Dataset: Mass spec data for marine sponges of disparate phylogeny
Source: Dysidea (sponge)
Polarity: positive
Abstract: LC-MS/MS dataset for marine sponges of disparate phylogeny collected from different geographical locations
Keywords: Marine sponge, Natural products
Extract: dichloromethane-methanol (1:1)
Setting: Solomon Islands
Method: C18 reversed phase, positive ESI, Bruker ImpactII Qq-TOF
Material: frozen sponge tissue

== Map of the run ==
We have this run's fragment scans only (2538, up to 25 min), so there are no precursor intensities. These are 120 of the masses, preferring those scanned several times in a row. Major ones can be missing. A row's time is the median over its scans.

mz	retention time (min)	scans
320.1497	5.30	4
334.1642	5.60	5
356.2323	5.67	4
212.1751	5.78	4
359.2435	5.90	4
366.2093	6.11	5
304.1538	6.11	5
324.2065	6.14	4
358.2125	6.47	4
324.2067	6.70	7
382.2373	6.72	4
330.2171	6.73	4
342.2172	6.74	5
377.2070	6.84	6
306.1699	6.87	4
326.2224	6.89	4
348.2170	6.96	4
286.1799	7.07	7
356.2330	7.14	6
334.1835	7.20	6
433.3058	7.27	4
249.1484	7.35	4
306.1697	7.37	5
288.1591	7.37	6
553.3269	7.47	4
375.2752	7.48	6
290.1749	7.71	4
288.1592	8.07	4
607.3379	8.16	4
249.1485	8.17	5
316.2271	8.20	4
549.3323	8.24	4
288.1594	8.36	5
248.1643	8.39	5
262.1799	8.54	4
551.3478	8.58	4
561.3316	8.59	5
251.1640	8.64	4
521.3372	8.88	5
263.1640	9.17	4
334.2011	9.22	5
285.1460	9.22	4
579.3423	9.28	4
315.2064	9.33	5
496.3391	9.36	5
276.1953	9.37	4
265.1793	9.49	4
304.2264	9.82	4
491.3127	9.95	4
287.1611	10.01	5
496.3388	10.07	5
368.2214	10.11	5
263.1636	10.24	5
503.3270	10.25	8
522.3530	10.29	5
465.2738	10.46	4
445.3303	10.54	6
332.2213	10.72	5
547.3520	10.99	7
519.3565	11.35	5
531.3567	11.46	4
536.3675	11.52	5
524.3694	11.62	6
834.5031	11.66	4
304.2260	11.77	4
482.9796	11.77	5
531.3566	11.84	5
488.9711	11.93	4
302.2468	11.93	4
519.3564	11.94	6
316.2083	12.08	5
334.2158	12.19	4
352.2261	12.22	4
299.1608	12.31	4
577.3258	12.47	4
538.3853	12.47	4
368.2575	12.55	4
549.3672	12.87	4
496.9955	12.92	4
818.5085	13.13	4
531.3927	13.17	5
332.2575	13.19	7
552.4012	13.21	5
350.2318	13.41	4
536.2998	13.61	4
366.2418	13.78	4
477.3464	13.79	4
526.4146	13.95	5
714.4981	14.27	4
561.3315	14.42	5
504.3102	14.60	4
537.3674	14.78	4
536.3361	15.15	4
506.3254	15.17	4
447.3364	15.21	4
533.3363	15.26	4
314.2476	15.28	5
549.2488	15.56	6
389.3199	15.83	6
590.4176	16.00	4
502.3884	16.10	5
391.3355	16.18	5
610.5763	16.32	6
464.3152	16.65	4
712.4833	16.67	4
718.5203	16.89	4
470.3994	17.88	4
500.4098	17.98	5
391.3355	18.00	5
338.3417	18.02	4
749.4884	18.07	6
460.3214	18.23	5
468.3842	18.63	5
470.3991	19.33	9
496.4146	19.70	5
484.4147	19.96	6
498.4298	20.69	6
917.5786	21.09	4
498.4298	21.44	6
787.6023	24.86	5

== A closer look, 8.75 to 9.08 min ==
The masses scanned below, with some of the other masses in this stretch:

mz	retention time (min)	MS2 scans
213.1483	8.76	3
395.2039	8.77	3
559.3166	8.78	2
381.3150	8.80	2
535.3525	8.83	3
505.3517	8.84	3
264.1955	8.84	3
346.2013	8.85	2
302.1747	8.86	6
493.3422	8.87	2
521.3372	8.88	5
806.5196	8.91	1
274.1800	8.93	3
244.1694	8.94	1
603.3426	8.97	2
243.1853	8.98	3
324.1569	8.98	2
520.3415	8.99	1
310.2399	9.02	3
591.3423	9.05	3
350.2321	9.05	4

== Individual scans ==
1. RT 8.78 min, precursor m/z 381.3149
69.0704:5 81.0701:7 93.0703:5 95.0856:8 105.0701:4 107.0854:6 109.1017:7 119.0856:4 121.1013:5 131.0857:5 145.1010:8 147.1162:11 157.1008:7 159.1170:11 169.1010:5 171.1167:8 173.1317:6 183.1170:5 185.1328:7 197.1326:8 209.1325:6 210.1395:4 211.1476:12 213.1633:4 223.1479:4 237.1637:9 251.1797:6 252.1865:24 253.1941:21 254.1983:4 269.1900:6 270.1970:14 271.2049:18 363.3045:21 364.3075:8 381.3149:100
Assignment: Ion formula C27H41O+; adduct and structure open. Estimated probability 0.92. Likely class: Steroids and steroid derivatives.
Fragment ions:
  69.0704 C5H9+
  81.0701 C6H9+
  93.0703 C7H9+
  95.0856 C7H11+
  105.0701 C8H9+
  107.0854 C8H11+
  109.1017 C8H13+
  119.0856 C9H11+
  131.0857 C10H11+
  145.1010 C11H13+
  147.1162 C11H15+
  157.1008 C12H13+
  159.1170 C12H15+
  169.1010 C13H13+
  171.1167 C13H15+
  173.1317 C13H17+
  183.1170 C14H15+
  185.1328 C14H17+
  197.1326 C15H17+
  209.1325 C16H17+
  210.1395 C16H18+•
  211.1476 C16H19+
  213.1633 C16H21+
  223.1479 C17H19+
  237.1637 C18H21+
  251.1797 C19H23+
  252.1865 C19H24+•
  253.1941 C19H25+
  269.1900 C19H25O+
  270.1970 C19H26O+•
  271.2049 C19H27O+
  363.3045 C27H39+ loss of H2O
  381.3149 precursor

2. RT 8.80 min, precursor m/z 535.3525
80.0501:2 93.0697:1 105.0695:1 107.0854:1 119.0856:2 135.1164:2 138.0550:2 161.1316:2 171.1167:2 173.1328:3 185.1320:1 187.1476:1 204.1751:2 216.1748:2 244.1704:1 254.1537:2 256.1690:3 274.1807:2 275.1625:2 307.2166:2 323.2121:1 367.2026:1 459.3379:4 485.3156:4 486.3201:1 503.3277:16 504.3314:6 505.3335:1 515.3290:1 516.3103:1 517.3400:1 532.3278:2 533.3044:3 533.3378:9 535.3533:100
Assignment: C33H47N2O4+; most likely C33H46N2O4 as [M+H]+. No structure assigned. Estimated probability 0.82.
Fragment ions:
  80.0501 C5H6N+
  93.0697 C7H9+
  105.0695 C8H9+
  107.0854 C8H11+
  119.0856 C9H11+
  138.0550 C7H8NO2+
  161.1316 C12H17+
  171.1167 C13H15+
  173.1328 C13H17+
  185.1320 C14H17+
  187.1476 C14H19+
  204.1751 C14H22N+
  216.1748 C15H22N+
  244.1704 C16H22NO+
  254.1537 C17H20NO+
  256.1690 C17H22NO+
  274.1807 C17H24NO2+
  275.1625 C17H23O3+
  307.2166 C21H27N2+
  323.2121 C21H27N2O+
  367.2026 C22H27N2O3+
  459.3379 C31H43N2O+ loss of C2H4O3
  485.3156 C32H41N2O2+
  503.3277 C32H43N2O3+ loss of CH4O
  517.3400 C33H45N2O3+ loss of H2O
  535.3533 precursor

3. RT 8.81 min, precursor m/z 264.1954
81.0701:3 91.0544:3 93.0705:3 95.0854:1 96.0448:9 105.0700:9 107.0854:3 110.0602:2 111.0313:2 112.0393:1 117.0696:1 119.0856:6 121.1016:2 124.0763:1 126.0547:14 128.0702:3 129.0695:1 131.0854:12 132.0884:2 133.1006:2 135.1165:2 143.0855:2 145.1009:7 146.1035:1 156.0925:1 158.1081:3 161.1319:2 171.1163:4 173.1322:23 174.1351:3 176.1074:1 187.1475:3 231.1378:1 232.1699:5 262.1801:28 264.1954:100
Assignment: C16H26NO2+; most likely C16H25NO2 as [M+H]+. No structure assigned. Estimated probability 0.84.
Fragment ions:
  81.0701 C6H9+
  91.0544 C7H7+
  93.0705 C7H9+
  95.0854 C7H11+
  96.0448 C5H6NO+
  105.0700 C8H9+
  107.0854 C8H11+
  110.0602 C6H8NO+
  112.0393 C5H6NO2+
  117.0696 C9H9+
  119.0856 C9H11+
  124.0763 C7H10NO+
  126.0547 C6H8NO2+
  128.0702 C6H10NO2+
  129.0695 C10H9+
  131.0854 C10H11+
  133.1006 C10H13+
  143.0855 C11H11+
  145.1009 C11H13+
  158.1081 C12H14+•
  161.1319 C12H17+
  171.1163 C13H15+
  173.1322 C13H17+ loss of C3H9NO2
  187.1475 C14H19+ loss of C2H7NO2
  232.1699 C15H22NO+ loss of CH4O
  264.1954 precursor

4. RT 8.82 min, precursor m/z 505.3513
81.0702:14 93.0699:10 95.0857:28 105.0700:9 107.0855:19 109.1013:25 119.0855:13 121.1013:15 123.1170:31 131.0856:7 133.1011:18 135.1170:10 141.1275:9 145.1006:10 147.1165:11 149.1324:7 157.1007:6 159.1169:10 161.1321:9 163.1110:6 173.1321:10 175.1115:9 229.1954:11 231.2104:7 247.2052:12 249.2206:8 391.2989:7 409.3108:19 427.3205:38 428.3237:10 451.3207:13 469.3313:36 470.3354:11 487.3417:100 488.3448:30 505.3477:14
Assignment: Ion formula C30H49O6+; adduct and structure open. Estimated probability 1.00.
Fragment ions:
  81.0702 C6H9+
  93.0699 C7H9+
  95.0857 C7H11+
  105.0700 C8H9+
  107.0855 C8H11+
  109.1013 C8H13+
  119.0855 C9H11+
  123.1170 C9H15+
  131.0856 C10H11+
  133.1011 C10H13+
  141.1275 C9H17O+
  145.1006 C11H13+
  147.1165 C11H15+
  149.1324 C11H17+
  157.1007 C12H13+
  159.1169 C12H15+
  161.1321 C12H17+
  163.1110 C11H15O+
  173.1321 C13H17+
  175.1115 C12H15O+
  229.1954 C17H25+
  231.2104 C17H27+
  247.2052 C17H27O+
  249.2206 C17H29O+
  391.2989 C28H39O+
  409.3108 C28H41O2+
  427.3205 C28H43O3+ loss of C2H6O3
  451.3207 C30H43O3+ loss of 3 H2O
  469.3313 C30H45O4+ loss of 2 H2O
  487.3417 C30H47O5+ loss of H2O
  505.3477 precursor

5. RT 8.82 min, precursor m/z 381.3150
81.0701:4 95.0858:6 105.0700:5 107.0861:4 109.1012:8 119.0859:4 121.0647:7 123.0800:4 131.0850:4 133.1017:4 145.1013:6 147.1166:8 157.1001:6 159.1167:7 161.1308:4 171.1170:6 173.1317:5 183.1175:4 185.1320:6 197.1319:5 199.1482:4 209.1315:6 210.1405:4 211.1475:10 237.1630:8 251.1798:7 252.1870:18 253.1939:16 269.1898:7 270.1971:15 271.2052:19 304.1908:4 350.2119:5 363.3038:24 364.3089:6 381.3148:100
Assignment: Ion formula C27H41O+; adduct and structure open. Estimated probability 0.92.
Fragment ions:
  81.0701 C6H9+
  95.0858 C7H11+
  105.0700 C8H9+
  107.0861 C8H11+
  109.1012 C8H13+
  119.0859 C9H11+
  121.0647 C8H9O+
  123.0800 C8H11O+
  131.0850 C10H11+
  133.1017 C10H13+
  145.1013 C11H13+
  147.1166 C11H15+
  157.1001 C12H13+
  159.1167 C12H15+
  171.1170 C13H15+
  173.1317 C13H17+
  183.1175 C14H15+
  185.1320 C14H17+
  197.1319 C15H17+
  199.1482 C15H19+
  209.1315 C16H17+
  210.1405 C16H18+•
  211.1475 C16H19+
  237.1630 C18H21+
  251.1798 C19H23+
  252.1870 C19H24+•
  253.1939 C19H25+
  269.1898 C19H25O+
  270.1971 C19H26O+•
  271.2052 C19H27O+
  363.3038 C27H39+ loss of H2O
  381.3148 precursor

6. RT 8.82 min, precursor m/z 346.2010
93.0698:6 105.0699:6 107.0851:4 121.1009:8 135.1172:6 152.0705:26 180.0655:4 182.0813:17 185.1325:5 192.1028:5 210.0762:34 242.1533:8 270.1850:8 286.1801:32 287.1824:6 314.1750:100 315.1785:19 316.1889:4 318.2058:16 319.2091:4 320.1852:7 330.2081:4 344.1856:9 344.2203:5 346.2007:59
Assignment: Best ion formula, uncertain: C20H28NO4+. Estimated probability 0.51.
Fragment ions:
  93.0698 C7H9+
  105.0699 C8H9+
  152.0705 C8H10NO2+
  180.0655 C9H10NO3+
  182.0813 C9H12NO3+
  185.1325 C14H17+
  210.0762 C10H12NO4+
  242.1533 C16H20NO+
  270.1850 C18H24NO+ loss of C2H4O3
  286.1801 C18H24NO2+ loss of C2H4O2
  314.1750 C19H24NO3+ loss of CH4O
  316.1889 C19H26NO3+ loss of CH2O
  318.2058 C19H28NO3+ loss of CO
  320.1852 C18H26NO4+ loss of C2H2
  346.2007 precursor

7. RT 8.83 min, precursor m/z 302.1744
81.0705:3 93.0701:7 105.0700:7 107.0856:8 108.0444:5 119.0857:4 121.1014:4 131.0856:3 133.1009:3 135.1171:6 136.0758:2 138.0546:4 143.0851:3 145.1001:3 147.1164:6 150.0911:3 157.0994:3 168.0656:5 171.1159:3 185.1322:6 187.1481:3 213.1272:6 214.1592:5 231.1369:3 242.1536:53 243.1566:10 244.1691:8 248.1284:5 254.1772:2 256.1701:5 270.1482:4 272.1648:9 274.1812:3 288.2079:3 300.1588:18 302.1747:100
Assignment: Ion formula C18H24NO3+; adduct and structure open. Estimated probability 1.00.
Fragment ions:
  81.0705 C6H9+
  93.0701 C7H9+
  105.0700 C8H9+
  107.0856 C8H11+
  108.0444 C6H6NO+
  119.0857 C9H11+
  131.0856 C10H11+
  133.1009 C10H13+
  136.0758 C8H10NO+
  138.0546 C7H8NO2+
  143.0851 C11H11+
  145.1001 C11H13+
  147.1164 C11H15+
  150.0911 C9H12NO+
  168.0656 C8H10NO3+
  171.1159 C13H15+
  185.1322 C14H17+
  187.1481 C14H19+
  213.1272 C15H17O+ loss of C3H7NO2
  214.1592 C15H20N+ loss of C3H4O3
  231.1369 C15H19O2+ loss of C3H5NO
  242.1536 C16H20NO+ loss of C2H4O2
  244.1691 C16H22NO+ loss of C2H2O2
  248.1284 C14H18NO3+ loss of C4H6
  256.1701 C17H22NO+ loss of CH2O2
  270.1482 C17H20NO2+ loss of CH4O
  272.1648 C17H22NO2+ loss of CH2O
  302.1747 precursor

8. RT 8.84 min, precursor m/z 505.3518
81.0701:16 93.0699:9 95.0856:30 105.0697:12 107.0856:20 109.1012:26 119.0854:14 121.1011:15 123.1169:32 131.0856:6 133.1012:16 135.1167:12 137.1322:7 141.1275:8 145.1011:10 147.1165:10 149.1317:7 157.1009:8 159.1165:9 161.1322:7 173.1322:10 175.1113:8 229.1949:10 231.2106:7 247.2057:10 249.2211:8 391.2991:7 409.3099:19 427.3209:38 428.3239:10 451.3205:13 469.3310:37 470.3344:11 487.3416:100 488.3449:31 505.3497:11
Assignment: Ion formula C30H49O6+; adduct and structure open. Estimated probability 1.00.
Fragment ions:
  81.0701 C6H9+
  93.0699 C7H9+
  95.0856 C7H11+
  105.0697 C8H9+
  107.0856 C8H11+
  109.1012 C8H13+
  119.0854 C9H11+
  123.1169 C9H15+
  131.0856 C10H11+
  133.1012 C10H13+
  137.1322 C10H17+
  141.1275 C9H17O+
  145.1011 C11H13+
  147.1165 C11H15+
  149.1317 C11H17+
  157.1009 C12H13+
  159.1165 C12H15+
  161.1322 C12H17+
  173.1322 C13H17+
  175.1113 C12H15O+
  229.1949 C17H25+
  231.2106 C17H27+
  247.2057 C17H27O+
  249.2211 C17H29O+
  391.2991 C28H39O+
  409.3099 C28H41O2+
  427.3209 C28H43O3+ loss of C2H6O3
  451.3205 C30H43O3+ loss of 3 H2O
  469.3310 C30H45O4+ loss of 2 H2O
  487.3416 C30H47O5+ loss of H2O
  505.3497 precursor

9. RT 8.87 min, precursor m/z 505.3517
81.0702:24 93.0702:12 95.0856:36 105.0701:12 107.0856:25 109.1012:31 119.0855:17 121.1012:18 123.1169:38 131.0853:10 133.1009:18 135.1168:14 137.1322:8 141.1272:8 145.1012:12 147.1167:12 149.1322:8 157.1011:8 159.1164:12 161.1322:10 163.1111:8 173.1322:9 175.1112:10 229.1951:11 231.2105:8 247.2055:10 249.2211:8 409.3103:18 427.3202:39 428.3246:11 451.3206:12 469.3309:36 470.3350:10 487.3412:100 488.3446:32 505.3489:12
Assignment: Ion formula C30H49O6+; adduct and structure open. Estimated probability 1.00.
Fragment ions:
  81.0702 C6H9+
  93.0702 C7H9+
  95.0856 C7H11+
  105.0701 C8H9+
  107.0856 C8H11+
  109.1012 C8H13+
  119.0855 C9H11+
  123.1169 C9H15+
  131.0853 C10H11+
  133.1009 C10H13+
  137.1322 C10H17+
  141.1272 C9H17O+
  145.1012 C11H13+
  147.1167 C11H15+
  149.1322 C11H17+
  157.1011 C12H13+
  159.1164 C12H15+
  161.1322 C12H17+
  163.1111 C11H15O+
  173.1322 C13H17+
  175.1112 C12H15O+
  229.1951 C17H25+
  231.2105 C17H27+
  247.2055 C17H27O+
  249.2211 C17H29O+
  409.3103 C28H41O2+
  427.3202 C28H43O3+ loss of C2H6O3
  451.3206 C30H43O3+ loss of 3 H2O
  469.3309 C30H45O4+ loss of 2 H2O
  487.3412 C30H47O5+ loss of H2O
  505.3489 precursor

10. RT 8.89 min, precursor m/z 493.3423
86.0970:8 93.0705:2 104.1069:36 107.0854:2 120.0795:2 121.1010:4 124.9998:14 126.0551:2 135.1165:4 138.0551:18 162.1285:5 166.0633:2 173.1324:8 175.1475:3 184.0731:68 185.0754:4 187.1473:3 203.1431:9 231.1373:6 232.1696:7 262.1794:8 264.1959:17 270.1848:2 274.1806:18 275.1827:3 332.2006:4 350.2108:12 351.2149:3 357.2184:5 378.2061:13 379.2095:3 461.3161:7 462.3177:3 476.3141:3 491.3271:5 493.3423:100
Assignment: Small ions: 173.1324 C13H17+, 138.0551 C7H8NO2+, 104.1069 C5H14NO+, 86.0970 C5H12N+.

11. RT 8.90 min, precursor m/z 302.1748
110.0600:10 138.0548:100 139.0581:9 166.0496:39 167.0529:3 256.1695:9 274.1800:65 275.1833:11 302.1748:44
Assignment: Ion formula C18H24NO3+; adduct and structure open. Estimated probability 1.00.
Fragment ions:
  110.0600 C6H8NO+
  138.0548 C7H8NO2+
  166.0496 C8H8NO3+
  256.1695 C17H22NO+ loss of CH2O2
  274.1800 C17H24NO2+ loss of CO
  302.1748 precursor

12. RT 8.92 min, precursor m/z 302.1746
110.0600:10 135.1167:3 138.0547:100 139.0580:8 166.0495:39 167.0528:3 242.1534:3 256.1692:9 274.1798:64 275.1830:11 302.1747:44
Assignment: Ion formula C18H24NO3+; adduct and structure open. Estimated probability 1.00.
Fragment ions:
  110.0600 C6H8NO+
  138.0547 C7H8NO2+
  166.0495 C8H8NO3+
  256.1692 C17H22NO+ loss of CH2O2
  274.1798 C17H24NO2+ loss of CO
  302.1747 precursor

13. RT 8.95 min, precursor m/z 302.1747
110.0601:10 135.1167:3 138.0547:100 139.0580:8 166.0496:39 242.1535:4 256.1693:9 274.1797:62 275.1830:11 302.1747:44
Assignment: Ion formula C18H24NO3+; adduct and structure open. Estimated probability 1.00.
Fragment ions:
  110.0601 C6H8NO+
  138.0547 C7H8NO2+
  166.0496 C8H8NO3+
  242.1535 C16H20NO+ loss of C2H4O2
  256.1693 C17H22NO+ loss of CH2O2
  274.1797 C17H24NO2+ loss of CO
  302.1747 precursor

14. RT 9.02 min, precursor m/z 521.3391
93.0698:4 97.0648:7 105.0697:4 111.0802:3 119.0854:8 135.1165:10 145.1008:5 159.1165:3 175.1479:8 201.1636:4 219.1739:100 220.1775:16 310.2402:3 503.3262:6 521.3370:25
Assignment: Small ions: 119.0854 C9H11+, 97.0648 C6H9O+.

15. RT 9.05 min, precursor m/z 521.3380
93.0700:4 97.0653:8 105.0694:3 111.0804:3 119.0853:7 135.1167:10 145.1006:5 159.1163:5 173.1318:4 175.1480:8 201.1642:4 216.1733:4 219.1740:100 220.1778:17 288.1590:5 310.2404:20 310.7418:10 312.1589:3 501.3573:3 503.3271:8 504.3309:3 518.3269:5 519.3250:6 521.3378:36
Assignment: Ranked ion formulas (unconfirmed): C32H45N2O4+ 0.51; C29H49N2O4S+ 0.27. Assuming C32H45N2O4+: assigned product ions: 503.3271 C32H43N2O3+, 288.1590 C17H22NO3+, 219.1740 C15H23O+, 201.1642 C15H21+, 175.1480 C13H19+, 173.1318 C13H17+, 159.1163 C12H15+, 145.1006 C11H13+, 119.0853 C9H11+, 97.0653 C6H9O+, 93.0700 C7H9+.

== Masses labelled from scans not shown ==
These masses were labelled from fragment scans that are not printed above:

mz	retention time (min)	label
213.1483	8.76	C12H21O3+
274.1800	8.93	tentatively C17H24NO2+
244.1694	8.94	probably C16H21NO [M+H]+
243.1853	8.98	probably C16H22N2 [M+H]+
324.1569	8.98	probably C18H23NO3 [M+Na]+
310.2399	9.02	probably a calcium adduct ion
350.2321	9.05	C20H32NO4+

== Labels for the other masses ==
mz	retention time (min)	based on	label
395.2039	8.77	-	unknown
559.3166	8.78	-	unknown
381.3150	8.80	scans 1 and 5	C27H41O+
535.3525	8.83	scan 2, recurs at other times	probably C33H46N2O4 [M+H]+ (perhaps background, or a peak's tail)
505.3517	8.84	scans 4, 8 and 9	C30H49O6+
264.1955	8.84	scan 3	probably C16H25NO2 [M+H]+
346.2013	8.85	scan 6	tentatively C20H28NO4+
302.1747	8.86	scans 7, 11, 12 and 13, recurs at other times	C18H24NO3+ (perhaps background, or a peak's tail)
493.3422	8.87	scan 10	unknown
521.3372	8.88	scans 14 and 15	unknown
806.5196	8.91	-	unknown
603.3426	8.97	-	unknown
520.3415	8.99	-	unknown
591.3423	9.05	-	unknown